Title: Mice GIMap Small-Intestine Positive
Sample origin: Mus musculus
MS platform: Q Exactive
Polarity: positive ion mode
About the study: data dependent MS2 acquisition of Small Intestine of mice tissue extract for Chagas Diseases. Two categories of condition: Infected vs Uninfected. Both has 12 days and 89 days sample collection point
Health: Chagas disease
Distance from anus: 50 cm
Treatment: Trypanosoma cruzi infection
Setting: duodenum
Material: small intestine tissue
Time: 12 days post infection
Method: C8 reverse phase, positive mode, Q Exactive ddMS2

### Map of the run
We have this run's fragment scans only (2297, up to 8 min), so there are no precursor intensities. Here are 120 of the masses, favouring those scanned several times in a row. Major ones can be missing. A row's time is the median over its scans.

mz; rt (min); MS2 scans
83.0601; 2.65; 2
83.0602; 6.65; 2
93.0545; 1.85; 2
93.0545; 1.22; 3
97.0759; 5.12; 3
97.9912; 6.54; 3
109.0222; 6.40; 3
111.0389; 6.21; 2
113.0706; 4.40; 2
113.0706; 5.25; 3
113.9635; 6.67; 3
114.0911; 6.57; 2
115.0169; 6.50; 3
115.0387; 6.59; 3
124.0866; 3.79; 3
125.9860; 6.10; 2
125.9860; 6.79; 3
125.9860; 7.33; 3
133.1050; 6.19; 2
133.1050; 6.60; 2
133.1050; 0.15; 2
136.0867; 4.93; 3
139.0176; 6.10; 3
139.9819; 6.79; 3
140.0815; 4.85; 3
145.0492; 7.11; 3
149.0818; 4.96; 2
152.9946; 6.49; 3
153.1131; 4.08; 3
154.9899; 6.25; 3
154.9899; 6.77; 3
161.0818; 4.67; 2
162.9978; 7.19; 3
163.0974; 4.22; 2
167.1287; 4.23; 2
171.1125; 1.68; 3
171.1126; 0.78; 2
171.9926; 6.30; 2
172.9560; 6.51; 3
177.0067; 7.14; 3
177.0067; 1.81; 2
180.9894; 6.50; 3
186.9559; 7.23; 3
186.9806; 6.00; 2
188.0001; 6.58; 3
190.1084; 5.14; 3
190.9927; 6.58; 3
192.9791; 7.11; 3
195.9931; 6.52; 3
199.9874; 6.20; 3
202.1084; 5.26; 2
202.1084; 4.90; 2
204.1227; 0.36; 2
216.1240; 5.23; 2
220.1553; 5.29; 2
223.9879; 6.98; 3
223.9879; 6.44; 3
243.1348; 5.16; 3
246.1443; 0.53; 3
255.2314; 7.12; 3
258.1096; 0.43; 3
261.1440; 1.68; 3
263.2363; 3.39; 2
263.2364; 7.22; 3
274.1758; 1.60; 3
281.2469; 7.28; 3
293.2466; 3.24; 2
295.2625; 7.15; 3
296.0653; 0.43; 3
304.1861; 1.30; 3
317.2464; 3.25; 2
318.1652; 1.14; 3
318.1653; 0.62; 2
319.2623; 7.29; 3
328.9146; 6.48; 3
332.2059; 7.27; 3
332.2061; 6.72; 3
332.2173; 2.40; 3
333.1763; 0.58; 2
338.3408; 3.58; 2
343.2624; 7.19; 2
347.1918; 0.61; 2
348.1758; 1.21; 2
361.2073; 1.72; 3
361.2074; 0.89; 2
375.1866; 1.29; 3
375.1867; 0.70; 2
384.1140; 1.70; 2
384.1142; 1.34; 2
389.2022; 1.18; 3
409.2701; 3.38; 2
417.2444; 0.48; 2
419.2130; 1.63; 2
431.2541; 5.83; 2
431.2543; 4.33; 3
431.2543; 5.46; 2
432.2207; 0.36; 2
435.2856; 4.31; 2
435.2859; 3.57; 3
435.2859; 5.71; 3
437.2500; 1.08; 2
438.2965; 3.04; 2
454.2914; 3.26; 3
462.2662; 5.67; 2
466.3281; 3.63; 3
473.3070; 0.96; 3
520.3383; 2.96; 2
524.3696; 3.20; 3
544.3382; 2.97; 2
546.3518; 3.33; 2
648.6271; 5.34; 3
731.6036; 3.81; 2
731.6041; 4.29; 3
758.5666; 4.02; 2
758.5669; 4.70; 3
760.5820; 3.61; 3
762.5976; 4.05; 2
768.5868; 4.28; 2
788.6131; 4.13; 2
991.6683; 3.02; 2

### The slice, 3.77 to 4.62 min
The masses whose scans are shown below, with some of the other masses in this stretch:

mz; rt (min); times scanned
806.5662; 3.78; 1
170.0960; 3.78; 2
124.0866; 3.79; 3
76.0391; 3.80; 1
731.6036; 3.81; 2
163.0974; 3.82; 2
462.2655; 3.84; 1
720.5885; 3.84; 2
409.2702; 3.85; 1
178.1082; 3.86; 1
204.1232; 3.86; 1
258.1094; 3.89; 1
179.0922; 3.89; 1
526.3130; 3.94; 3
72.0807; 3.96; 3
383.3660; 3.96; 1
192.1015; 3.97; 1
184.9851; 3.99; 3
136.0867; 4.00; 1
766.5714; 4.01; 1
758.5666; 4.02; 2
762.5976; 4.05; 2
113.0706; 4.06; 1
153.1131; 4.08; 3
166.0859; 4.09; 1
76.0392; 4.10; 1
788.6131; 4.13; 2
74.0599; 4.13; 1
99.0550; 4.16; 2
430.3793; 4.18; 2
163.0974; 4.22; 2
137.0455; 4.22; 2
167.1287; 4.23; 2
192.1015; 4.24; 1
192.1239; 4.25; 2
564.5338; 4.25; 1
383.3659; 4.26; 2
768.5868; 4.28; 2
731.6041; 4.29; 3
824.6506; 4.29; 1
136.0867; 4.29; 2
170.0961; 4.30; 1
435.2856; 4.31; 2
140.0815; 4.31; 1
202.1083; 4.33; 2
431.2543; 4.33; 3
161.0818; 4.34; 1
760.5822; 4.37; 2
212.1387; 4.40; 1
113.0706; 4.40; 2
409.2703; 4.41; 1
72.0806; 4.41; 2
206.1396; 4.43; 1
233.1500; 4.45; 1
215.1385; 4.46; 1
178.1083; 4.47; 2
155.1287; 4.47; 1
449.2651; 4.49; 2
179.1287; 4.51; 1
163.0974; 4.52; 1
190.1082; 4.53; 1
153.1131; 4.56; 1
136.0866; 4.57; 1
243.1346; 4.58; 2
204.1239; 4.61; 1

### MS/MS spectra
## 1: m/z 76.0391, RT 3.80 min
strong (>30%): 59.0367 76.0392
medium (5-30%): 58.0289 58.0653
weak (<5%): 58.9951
Ion C2H6NO2+, likely [M+H]+ of C2H5NO2; structure open. Confidence 0.99.
Peak formulas, by exact mass:
58.0289 C2H4NO+ (H2O lost)
76.0392 C2H6NO2+ precursor
Candidates for C2H5NO2 [M+H]+, with the chance of each:
aci-nitroethane, CC=[N+]([O-])O, p=0.22
Acetohydroxamic acid, CC(=O)NO, p=0.11
N-hydroxy-N-methylformamide, CN(O)C=O, p=0.04
N-methoxymethanimine oxide, C=[N+]([O-])OC, p=0.03
none of these, p=0.60

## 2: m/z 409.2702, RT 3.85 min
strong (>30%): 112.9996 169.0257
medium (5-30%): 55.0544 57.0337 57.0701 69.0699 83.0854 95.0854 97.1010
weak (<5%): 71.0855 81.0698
Ion C20H42O6P+, likely [M+H]+ of C20H41O6P; structure open. Confidence 0.90.
Peak formulas, by exact mass:
55.0544 C4H7+
57.0337 C3H5O+
57.0701 C4H9+
69.0699 C5H9+
71.0855 C5H11+
81.0698 C6H9+
83.0854 C6H11+
95.0854 C7H11+
97.1010 C7H13+
112.9996 CH6O4P+
169.0257 C4H10O5P+
Candidates for C20H41O6P [M+H]+, with the chance of each:
CCCCCCCCCCCCCCCC1OCC(COP(=O)(O)OC)O1 (in silico), p=0.19
none of these, p=0.81

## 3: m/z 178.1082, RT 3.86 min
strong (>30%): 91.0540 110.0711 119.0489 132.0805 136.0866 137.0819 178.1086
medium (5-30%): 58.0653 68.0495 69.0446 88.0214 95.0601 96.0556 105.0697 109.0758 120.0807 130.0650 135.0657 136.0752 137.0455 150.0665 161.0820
Composition C8H12N5+; not identified further. Confidence 1.00.
Peak formulas, by exact mass:
58.0653 C3H8N+ (C5H4N4 lost)
68.0495 C4H6N+ (C4H6N4 lost)
69.0446 C3H5N2+ (C5H7N3 lost)
95.0601 C5H7N2+ (C3H5N3 lost)
96.0556 C4H6N3+ (C4H6N2 lost)
109.0758 C6H9N2+ (C2H3N3 lost)
110.0711 C5H8N3+ (C3H4N2 lost)
135.0657 C6H7N4+ (C2H5N lost)
136.0866 C7H10N3+ (CH2N2 lost)
137.0819 C6H9N4+ (C2H3N lost)
161.0820 C8H9N4+ (NH3 lost)
178.1086 C8H12N5+ precursor

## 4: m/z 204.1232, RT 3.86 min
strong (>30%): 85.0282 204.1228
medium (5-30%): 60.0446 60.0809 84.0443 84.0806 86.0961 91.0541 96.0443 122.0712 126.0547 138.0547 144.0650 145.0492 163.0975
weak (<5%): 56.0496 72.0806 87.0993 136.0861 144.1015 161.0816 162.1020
Tentative composition C9H18NO4+. The call may need more than this one scan. Confidence 0.68.
Peak formulas, by exact mass:
56.0496 C3H6N+ (C6H12O4 lost)
60.0446 C2H6NO+ (C7H12O3 lost)
60.0809 C3H10N+ (C6H8O4 lost)
72.0806 C4H10N+ (C5H8O4 lost)
84.0443 C4H6NO+ (C5H12O3 lost)
84.0806 C5H10N+ (C4H8O4 lost)
85.0282 C4H5O2+ (C5H13NO2 lost)
86.0961 C5H12N+ (C4H6O4 lost)
91.0541 C7H7+
96.0443 C5H6NO+
126.0547 C6H8NO2+
138.0547 C7H8NO2+
144.0650 C6H10NO3+ (C3H8O lost)
144.1015 C7H14NO2+ (C2H4O2 lost)
145.0492 C6H9O4+ (C3H9N lost)
204.1228 C9H18NO4+ precursor

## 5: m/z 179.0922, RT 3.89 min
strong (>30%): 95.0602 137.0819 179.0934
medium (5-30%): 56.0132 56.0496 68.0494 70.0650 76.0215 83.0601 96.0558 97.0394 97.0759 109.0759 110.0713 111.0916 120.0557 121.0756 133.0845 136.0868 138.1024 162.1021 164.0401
Ion C8H11N4O+, likely [M+H]+ of C8H10N4O; structure open. Confidence 0.80.
Peak formulas, by exact mass:
56.0132 C2H2NO+ (C6H9N3 lost)
56.0496 C3H6N+ (C5H5N3O lost)
68.0494 C4H6N+ (C4H5N3O lost)
70.0650 C4H8N+ (C4H3N3O lost)
83.0601 C4H7N2+ (C4H4N2O lost)
95.0602 C5H7N2+ (C3H4N2O lost)
96.0558 C4H6N3+ (C4H5NO lost)
97.0394 C4H5N2O+ (C4H6N2 lost)
97.0759 C5H9N2+ (C3H2N2O lost)
109.0759 C6H9N2+ (C2H2N2O lost)
110.0713 C5H8N3+ (C3H3NO lost)
111.0916 C6H11N2+ (C2N2O lost)
120.0557 C6H6N3+ (C2H5NO lost)
121.0756 C7H9N2+ (CH2N2O lost)
136.0868 C7H10N3+ (HNCO lost)
137.0819 C6H9N4+ (C2H2O lost)
179.0934 C8H11N4O+ precursor

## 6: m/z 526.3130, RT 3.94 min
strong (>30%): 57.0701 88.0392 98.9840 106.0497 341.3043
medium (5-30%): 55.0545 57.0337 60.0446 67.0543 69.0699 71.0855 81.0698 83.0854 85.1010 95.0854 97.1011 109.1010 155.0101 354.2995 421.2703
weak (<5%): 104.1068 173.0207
Tentatively the lipid LPS 18:0 (C24H48NO9P, [M+H]+). Confidence 0.70.
Peak formulas, by exact mass:
55.0545 C4H7+
57.0337 C3H5O+
57.0701 C4H9+
60.0446 C2H6NO+
67.0543 C5H7+
69.0699 C5H9+
71.0855 C5H11+
81.0698 C6H9+
83.0854 C6H11+
85.1010 C6H13+
88.0392 C3H6NO2+
95.0854 C7H11+
97.1011 C7H13+
98.9840 H4O4P+
104.1068 C5H14NO+
106.0497 C3H8NO3+
109.1010 C8H13+
155.0101 C3H8O5P+
173.0207 C3H10O6P+
341.3043 C21H41O3+ (C3H8NO6P lost)
354.2995 C21H40NO3+ (C3H9O6P lost)
421.2703 C21H42O6P+ (C3H7NO3 lost)

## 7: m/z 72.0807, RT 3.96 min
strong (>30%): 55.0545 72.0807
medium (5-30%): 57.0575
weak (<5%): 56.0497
Composition C4H10N+; not identified further. Confidence 1.00.
Peak formulas, by exact mass:
55.0545 C4H7+ (NH3 lost)
56.0497 C3H6N+ (CH4 lost)
72.0807 C4H10N+ precursor

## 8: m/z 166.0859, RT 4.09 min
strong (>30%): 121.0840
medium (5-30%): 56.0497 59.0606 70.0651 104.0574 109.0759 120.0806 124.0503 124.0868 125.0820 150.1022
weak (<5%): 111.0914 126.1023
Composition C9H12NO2+; not identified further. Much of the strong signal is not assigned to this ion.

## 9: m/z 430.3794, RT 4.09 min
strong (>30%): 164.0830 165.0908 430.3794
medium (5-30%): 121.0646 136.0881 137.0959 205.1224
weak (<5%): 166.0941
Small ions: 137.0959 C9H13O+, 121.0646 C8H9O+. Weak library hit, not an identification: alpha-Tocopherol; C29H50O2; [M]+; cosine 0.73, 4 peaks.

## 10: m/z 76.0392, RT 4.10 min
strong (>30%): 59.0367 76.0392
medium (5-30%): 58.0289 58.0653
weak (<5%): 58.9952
Ion C2H6NO2+, likely [M+H]+ of C2H5NO2; structure open. Confidence 0.99.
Peak formulas, by exact mass:
58.0289 C2H4NO+ (H2O lost)
76.0392 C2H6NO2+ precursor
Candidates for C2H5NO2 [M+H]+, with the chance of each:
aci-nitroethane, CC=[N+]([O-])O, p=0.22
Acetohydroxamic acid, CC(=O)NO, p=0.11
N-hydroxy-N-methylformamide, CN(O)C=O, p=0.04
N-methoxymethanimine oxide, C=[N+]([O-])OC, p=0.03
none of these, p=0.60

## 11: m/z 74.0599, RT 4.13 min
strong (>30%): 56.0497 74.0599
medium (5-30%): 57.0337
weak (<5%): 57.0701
Tentatively Aminoacetone, CC(=O)CN (C3H7NO, [M+H]+). Confidence 0.52.
Peak formulas, by exact mass:
56.0497 C3H6N+ (H2O lost)
57.0337 C3H5O+ (NH3 lost)
74.0599 C3H8NO+ precursor
Candidates for C3H7NO [M+H]+, with the chance of each:
Aminoacetone, CC(=O)CN, p=0.52
none of these, p=0.48

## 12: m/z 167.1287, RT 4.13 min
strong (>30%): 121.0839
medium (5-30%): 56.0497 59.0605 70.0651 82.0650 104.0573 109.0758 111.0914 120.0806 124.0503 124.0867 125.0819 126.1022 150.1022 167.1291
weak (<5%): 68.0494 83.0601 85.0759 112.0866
Composition C8H15N4+; not identified further. Much of the strong signal is not assigned to this ion.

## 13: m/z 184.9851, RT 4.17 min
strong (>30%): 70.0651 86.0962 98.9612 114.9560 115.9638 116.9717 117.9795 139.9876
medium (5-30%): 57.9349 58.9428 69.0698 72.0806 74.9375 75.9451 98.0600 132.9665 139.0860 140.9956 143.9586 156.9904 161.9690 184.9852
Likely inorganic or metal-containing ion. Confidence 0.80.

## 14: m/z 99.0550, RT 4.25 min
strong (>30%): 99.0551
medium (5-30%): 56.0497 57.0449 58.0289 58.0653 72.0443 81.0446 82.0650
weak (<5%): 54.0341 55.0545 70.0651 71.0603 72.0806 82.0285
Composition C4H7N2O+; not identified further. Confidence 1.00.
Peak formulas, by exact mass:
54.0341 C3H4N+ (CH3NO lost)
56.0497 C3H6N+ (HNCO lost)
57.0449 C2H5N2+ (C2H2O lost)
58.0289 C2H4NO+ (C2H3N lost)
71.0603 C3H7N2+ (CO lost)
72.0443 C3H6NO+ (HCN lost)
81.0446 C4H5N2+ (H2O lost)
82.0285 C4H4NO+ (NH3 lost)
99.0551 C4H7N2O+ precursor

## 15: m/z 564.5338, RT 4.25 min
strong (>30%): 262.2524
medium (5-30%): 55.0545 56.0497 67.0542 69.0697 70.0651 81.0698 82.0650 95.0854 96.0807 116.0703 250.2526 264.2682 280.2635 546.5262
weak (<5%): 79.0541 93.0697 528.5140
Tentatively the lipid Cer 36:2;O2 (C36H69NO3, [M+H]+). Confidence 0.53.
Peak formulas, by exact mass:
55.0545 C4H7+
56.0497 C3H6N+
67.0542 C5H7+
69.0697 C5H9+
70.0651 C4H8N+
79.0541 C6H7+
81.0698 C6H9+
82.0650 C5H8N+
93.0697 C7H9+
95.0854 C7H11+
96.0807 C6H10N+
116.0703 C5H10NO2+
250.2526 C17H32N+
262.2524 C18H32N+
264.2682 C18H34N+
280.2635 C18H34NO+
528.5140 C36H66NO+ (2 H2O lost)

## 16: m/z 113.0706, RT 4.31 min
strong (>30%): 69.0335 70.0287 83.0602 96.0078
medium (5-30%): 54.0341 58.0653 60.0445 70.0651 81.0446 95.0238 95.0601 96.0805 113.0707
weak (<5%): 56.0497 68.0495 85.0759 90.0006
Ion C5H9N2O+, likely [M+H]+ of C5H8N2O; structure open. Confidence 0.73.
Peak formulas, by exact mass:
54.0341 C3H4N+ (C2H5NO lost)
56.0497 C3H6N+ (C2H3NO lost)
58.0653 C3H8N+ (C2HNO lost)
60.0445 C2H6NO+ (C3H3N lost)
68.0495 C4H6N+ (CH3NO lost)
69.0335 C4H5O+ (CH4N2 lost)
70.0287 C3H4NO+ (C2H5N lost)
70.0651 C4H8N+ (HNCO lost)
81.0446 C4H5N2+ (CH4O lost)
83.0602 C4H7N2+ (CH2O lost)
85.0759 C4H9N2+ (CO lost)
95.0601 C5H7N2+ (H2O lost)
113.0707 C5H9N2O+ precursor
Candidates for C5H8N2O [M+H]+, with the chance of each:
2H-pyrimidin-1-ylmethanol, OCN1C=CC=NC1, p=0.13
none of these, p=0.87

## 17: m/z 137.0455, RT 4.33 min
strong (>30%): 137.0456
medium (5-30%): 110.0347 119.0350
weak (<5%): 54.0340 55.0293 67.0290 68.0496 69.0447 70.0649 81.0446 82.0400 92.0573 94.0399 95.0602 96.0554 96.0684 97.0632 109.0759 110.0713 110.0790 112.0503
Tentatively Hypoxanthine, Oc1ncnc2nc[nH]c12 (C5H4N4O, [M+H]+). Confidence 0.66. Class: Imidazopyrimidines.
Peak formulas, by exact mass:
54.0340 C3H4N+ (C2HN3O lost)
55.0293 C2H3N2+ (C3H2N2O lost)
67.0290 C3H3N2+ (C2H2N2O lost)
69.0447 C3H5N2+ (C2N2O lost)
81.0446 C4H5N2+ (CN2O lost)
82.0400 C3H4N3+ (C2HNO lost)
94.0399 C4H4N3+ (HNCO lost)
110.0347 C4H4N3O+ (HCN lost)
119.0350 C5H3N4+ (H2O lost)
137.0456 C5H5N4O+ precursor
Candidates for C5H4N4O [M+H]+, with the chance of each:
Hypoxanthine, Oc1ncnc2nc[nH]c12, p=0.66
Allopurinol, Oc1ncnc2n[nH]cc12, p=0.05
none of these, p=0.29

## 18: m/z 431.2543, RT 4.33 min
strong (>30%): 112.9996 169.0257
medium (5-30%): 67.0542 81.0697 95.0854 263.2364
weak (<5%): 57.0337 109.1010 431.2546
Tentative composition C20H41NaO6P+. This scan alone may not settle the call. Confidence 0.66.
Peak formulas, by exact mass:
57.0337 C3H5O+
67.0542 C5H7+
81.0697 C6H9+
95.0854 C7H11+
109.1010 C8H13+
263.2364 C18H31O+
431.2546 C20H41NaO6P+ precursor
Candidates for C20H41O6P [M+Na]+, with the chance of each:
CCCCCCCCCCCCCCCC1OCC(COP(=O)(O)OC)O1 (in silico), p=0.11
none of these, p=0.89

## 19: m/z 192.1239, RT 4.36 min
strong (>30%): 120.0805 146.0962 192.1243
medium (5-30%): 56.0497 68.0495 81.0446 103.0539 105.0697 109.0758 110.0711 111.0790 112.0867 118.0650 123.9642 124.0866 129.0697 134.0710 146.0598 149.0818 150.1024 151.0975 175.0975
Tentative composition C9H14N5+. Confidence 0.78.
Peak formulas, by exact mass:
56.0497 C3H6N+ (C6H8N4 lost)
68.0495 C4H6N+ (C5H8N4 lost)
81.0446 C4H5N2+ (C5H9N3 lost)
109.0758 C6H9N2+ (C3H5N3 lost)
110.0711 C5H8N3+ (C4H6N2 lost)
112.0867 C5H10N3+ (C4H4N2 lost)
124.0866 C6H10N3+ (C3H4N2 lost)
134.0710 C7H8N3+ (C2H6N2 lost)
149.0818 C7H9N4+ (C2H5N lost)
150.1024 C8H12N3+ (CH2N2 lost)
151.0975 C7H11N4+ (C2H3N lost)
175.0975 C9H11N4+ (NH3 lost)
192.1243 C9H14N5+ precursor

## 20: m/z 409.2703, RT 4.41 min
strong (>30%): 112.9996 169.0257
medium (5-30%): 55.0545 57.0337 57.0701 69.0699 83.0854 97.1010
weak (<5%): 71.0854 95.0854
Ion C20H42O6P+, likely [M+H]+ of C20H41O6P; structure open. Confidence 0.90.
Peak formulas, by exact mass:
55.0545 C4H7+
57.0337 C3H5O+
57.0701 C4H9+
69.0699 C5H9+
71.0854 C5H11+
83.0854 C6H11+
95.0854 C7H11+
97.1010 C7H13+
112.9996 CH6O4P+
169.0257 C4H10O5P+
Candidates for C20H41O6P [M+H]+, with the chance of each:
CCCCCCCCCCCCCCCC1OCC(COP(=O)(O)OC)O1 (in silico), p=0.19
none of these, p=0.81

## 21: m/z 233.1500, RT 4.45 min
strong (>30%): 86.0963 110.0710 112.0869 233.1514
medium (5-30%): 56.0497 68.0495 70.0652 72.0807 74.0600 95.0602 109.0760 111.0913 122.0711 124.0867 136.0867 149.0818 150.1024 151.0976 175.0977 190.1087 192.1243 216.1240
Tentative composition C11H17N6+. Confidence 0.63.
Peak formulas, by exact mass:
56.0497 C3H6N+ (C8H11N5 lost)
68.0495 C4H6N+ (C7H11N5 lost)
70.0652 C4H8N+ (C7H9N5 lost)
72.0807 C4H10N+ (C7H7N5 lost)
86.0963 C5H12N+ (C6H5N5 lost)
95.0602 C5H7N2+ (C6H10N4 lost)
109.0760 C6H9N2+ (C5H8N4 lost)
110.0710 C5H8N3+ (C6H9N3 lost)
111.0913 C6H11N2+ (C5H6N4 lost)
112.0869 C5H10N3+ (C6H7N3 lost)
122.0711 C6H8N3+ (C5H9N3 lost)
124.0867 C6H10N3+ (C5H7N3 lost)
136.0867 C7H10N3+ (C4H7N3 lost)
149.0818 C7H9N4+ (C4H8N2 lost)
150.1024 C8H12N3+ (C3H5N3 lost)
151.0976 C7H11N4+ (C4H6N2 lost)
175.0977 C9H11N4+ (C2H6N2 lost)
190.1087 C9H12N5+ (C2H5N lost)
192.1243 C9H14N5+ (C2H3N lost)
216.1240 C11H14N5+ (NH3 lost)
233.1514 C11H17N6+ precursor

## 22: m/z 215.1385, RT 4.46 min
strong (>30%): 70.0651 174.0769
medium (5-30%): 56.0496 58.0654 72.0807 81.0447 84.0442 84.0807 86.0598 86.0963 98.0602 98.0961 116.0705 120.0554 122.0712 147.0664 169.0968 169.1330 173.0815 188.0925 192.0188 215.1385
Ion C10H19N2O3+, likely [M+H]+ of C10H18N2O3; structure open. Confidence 0.87. Class: Carboxylic acids and derivatives.
Peak formulas, by exact mass:
56.0496 C3H6N+ (C7H13NO3 lost)
58.0654 C3H8N+ (C7H11NO3 lost)
70.0651 C4H8N+ (C6H11NO3 lost)
72.0807 C4H10N+ (C6H9NO3 lost)
81.0447 C4H5N2+ (C6H14O3 lost)
84.0442 C4H6NO+ (C6H13NO2 lost)
84.0807 C5H10N+ (C5H9NO3 lost)
86.0598 C4H8NO+ (C6H11NO2 lost)
86.0963 C5H12N+ (C5H7NO3 lost)
98.0602 C5H8NO+ (C5H11NO2 lost)
98.0961 C6H12N+ (C4H7NO3 lost)
116.0705 C5H10NO2+ (C5H9NO lost)
169.0968 C8H13N2O2+ (C2H6O lost)
169.1330 C9H17N2O+ (CH2O2 lost)
215.1385 C10H19N2O3+ precursor

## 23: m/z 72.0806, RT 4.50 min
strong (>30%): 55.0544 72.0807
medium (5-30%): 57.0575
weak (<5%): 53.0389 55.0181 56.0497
Composition C4H10N+; not identified further. Confidence 1.00.
Peak formulas, by exact mass:
55.0544 C4H7+ (NH3 lost)
56.0497 C3H6N+ (CH4 lost)
72.0807 C4H10N+ precursor

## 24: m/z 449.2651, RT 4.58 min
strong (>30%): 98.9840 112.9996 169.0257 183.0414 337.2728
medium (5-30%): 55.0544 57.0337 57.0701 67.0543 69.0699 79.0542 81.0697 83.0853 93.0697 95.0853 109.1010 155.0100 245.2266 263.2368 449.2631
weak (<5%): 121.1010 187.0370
Ion C22H42O7P+, likely [M+H]+ of C22H41O7P; structure open. Confidence 0.82.
Peak formulas, by exact mass:
55.0544 C4H7+
57.0337 C3H5O+
57.0701 C4H9+
67.0543 C5H7+
69.0699 C5H9+
79.0542 C6H7+
81.0697 C6H9+
83.0853 C6H11+
93.0697 C7H9+
95.0853 C7H11+
98.9840 H4O4P+
109.1010 C8H13+
112.9996 CH6O4P+
121.1010 C9H13+
155.0100 C3H8O5P+
169.0257 C4H10O5P+
183.0414 C5H12O5P+
187.0370 C4H12O6P+
245.2266 C18H29+
263.2368 C18H31O+ (C4H11O6P lost)
337.2728 C21H37O3+ (CH5O4P lost)
449.2631 C22H42O7P+ precursor
Candidates for C22H41O7P [M+H]+, with the chance of each:
CCCCCC=CCC=CCCCCCCCC(=O)OCC(O)COP(=O)(O)OC, p=0.44
CCCCCC=CCC=CCCCCCCCC(=O)OC(CO)COP(=O)(O)OC (in silico), p=0.05
none of these, p=0.51

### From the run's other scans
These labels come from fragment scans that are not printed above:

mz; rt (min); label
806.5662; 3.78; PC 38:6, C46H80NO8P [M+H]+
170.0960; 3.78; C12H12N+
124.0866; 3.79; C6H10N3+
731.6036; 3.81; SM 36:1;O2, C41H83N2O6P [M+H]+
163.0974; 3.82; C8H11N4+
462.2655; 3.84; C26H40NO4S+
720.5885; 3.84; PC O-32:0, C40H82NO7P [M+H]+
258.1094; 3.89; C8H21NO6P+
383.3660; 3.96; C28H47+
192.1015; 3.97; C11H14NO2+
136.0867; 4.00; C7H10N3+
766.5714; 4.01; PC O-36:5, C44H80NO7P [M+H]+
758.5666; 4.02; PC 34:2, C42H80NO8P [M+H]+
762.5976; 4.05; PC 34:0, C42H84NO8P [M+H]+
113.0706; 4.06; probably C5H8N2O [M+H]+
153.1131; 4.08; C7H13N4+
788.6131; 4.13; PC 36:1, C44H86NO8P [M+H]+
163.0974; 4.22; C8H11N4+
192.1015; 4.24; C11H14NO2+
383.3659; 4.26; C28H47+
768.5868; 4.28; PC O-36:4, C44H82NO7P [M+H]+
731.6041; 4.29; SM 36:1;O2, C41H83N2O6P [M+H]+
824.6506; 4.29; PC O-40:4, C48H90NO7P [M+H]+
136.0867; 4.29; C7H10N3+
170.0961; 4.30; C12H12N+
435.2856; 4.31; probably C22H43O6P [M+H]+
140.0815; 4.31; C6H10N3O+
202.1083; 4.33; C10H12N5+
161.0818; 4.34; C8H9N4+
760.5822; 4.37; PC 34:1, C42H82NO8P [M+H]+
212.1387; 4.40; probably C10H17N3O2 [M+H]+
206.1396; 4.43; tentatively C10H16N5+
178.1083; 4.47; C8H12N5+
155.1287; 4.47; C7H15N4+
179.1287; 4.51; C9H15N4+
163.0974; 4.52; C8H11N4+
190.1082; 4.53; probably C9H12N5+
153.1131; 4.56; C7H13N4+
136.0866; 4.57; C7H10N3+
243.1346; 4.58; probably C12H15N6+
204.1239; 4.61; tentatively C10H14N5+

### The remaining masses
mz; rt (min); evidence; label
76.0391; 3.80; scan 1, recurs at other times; probably C2H5NO2 [M+H]+ (perhaps background, or a peak's tail)
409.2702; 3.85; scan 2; probably C20H41O6P [M+H]+
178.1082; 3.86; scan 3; C8H12N5+
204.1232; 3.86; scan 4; tentatively C9H18NO4+
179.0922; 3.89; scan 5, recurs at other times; probably C8H10N4O [M+H]+ (perhaps background, or a peak's tail)
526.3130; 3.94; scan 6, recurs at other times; tentatively LPS 18:0, C24H48NO9P [M+H]+ (perhaps background, or a peak's tail)
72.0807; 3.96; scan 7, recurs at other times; C4H10N+ (perhaps background, or a peak's tail)
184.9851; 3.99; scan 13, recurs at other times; probably an inorganic or metal-containing ion (perhaps background, or a peak's tail)
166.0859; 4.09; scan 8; probably C9H12NO2+ (the spectrum may be mixed)
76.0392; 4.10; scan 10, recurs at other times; probably C2H5NO2 [M+H]+ (perhaps background, or a peak's tail)
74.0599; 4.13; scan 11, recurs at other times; tentatively Aminoacetone, C3H7NO [M+H]+ (perhaps background, or a peak's tail)
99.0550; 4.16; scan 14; C4H7N2O+
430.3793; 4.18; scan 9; unknown
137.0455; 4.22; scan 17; tentatively Hypoxanthine, C5H4N4O [M+H]+
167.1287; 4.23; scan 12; probably C8H15N4+ (the spectrum may be mixed)
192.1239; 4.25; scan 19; tentatively C9H14N5+
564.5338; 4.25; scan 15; tentatively Cer 36:2;O2, C36H69NO3 [M+H]+
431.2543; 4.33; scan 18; tentatively C20H41NaO6P+
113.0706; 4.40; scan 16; probably C5H8N2O [M+H]+
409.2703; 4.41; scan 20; probably C20H41O6P [M+H]+
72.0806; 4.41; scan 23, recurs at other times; C4H10N+ (perhaps background, or a peak's tail)
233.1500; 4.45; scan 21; tentatively C11H17N6+
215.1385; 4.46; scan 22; probably C10H18N2O3 [M+H]+
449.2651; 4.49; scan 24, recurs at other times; probably C22H41O7P [M+H]+ (perhaps background, or a peak's tail)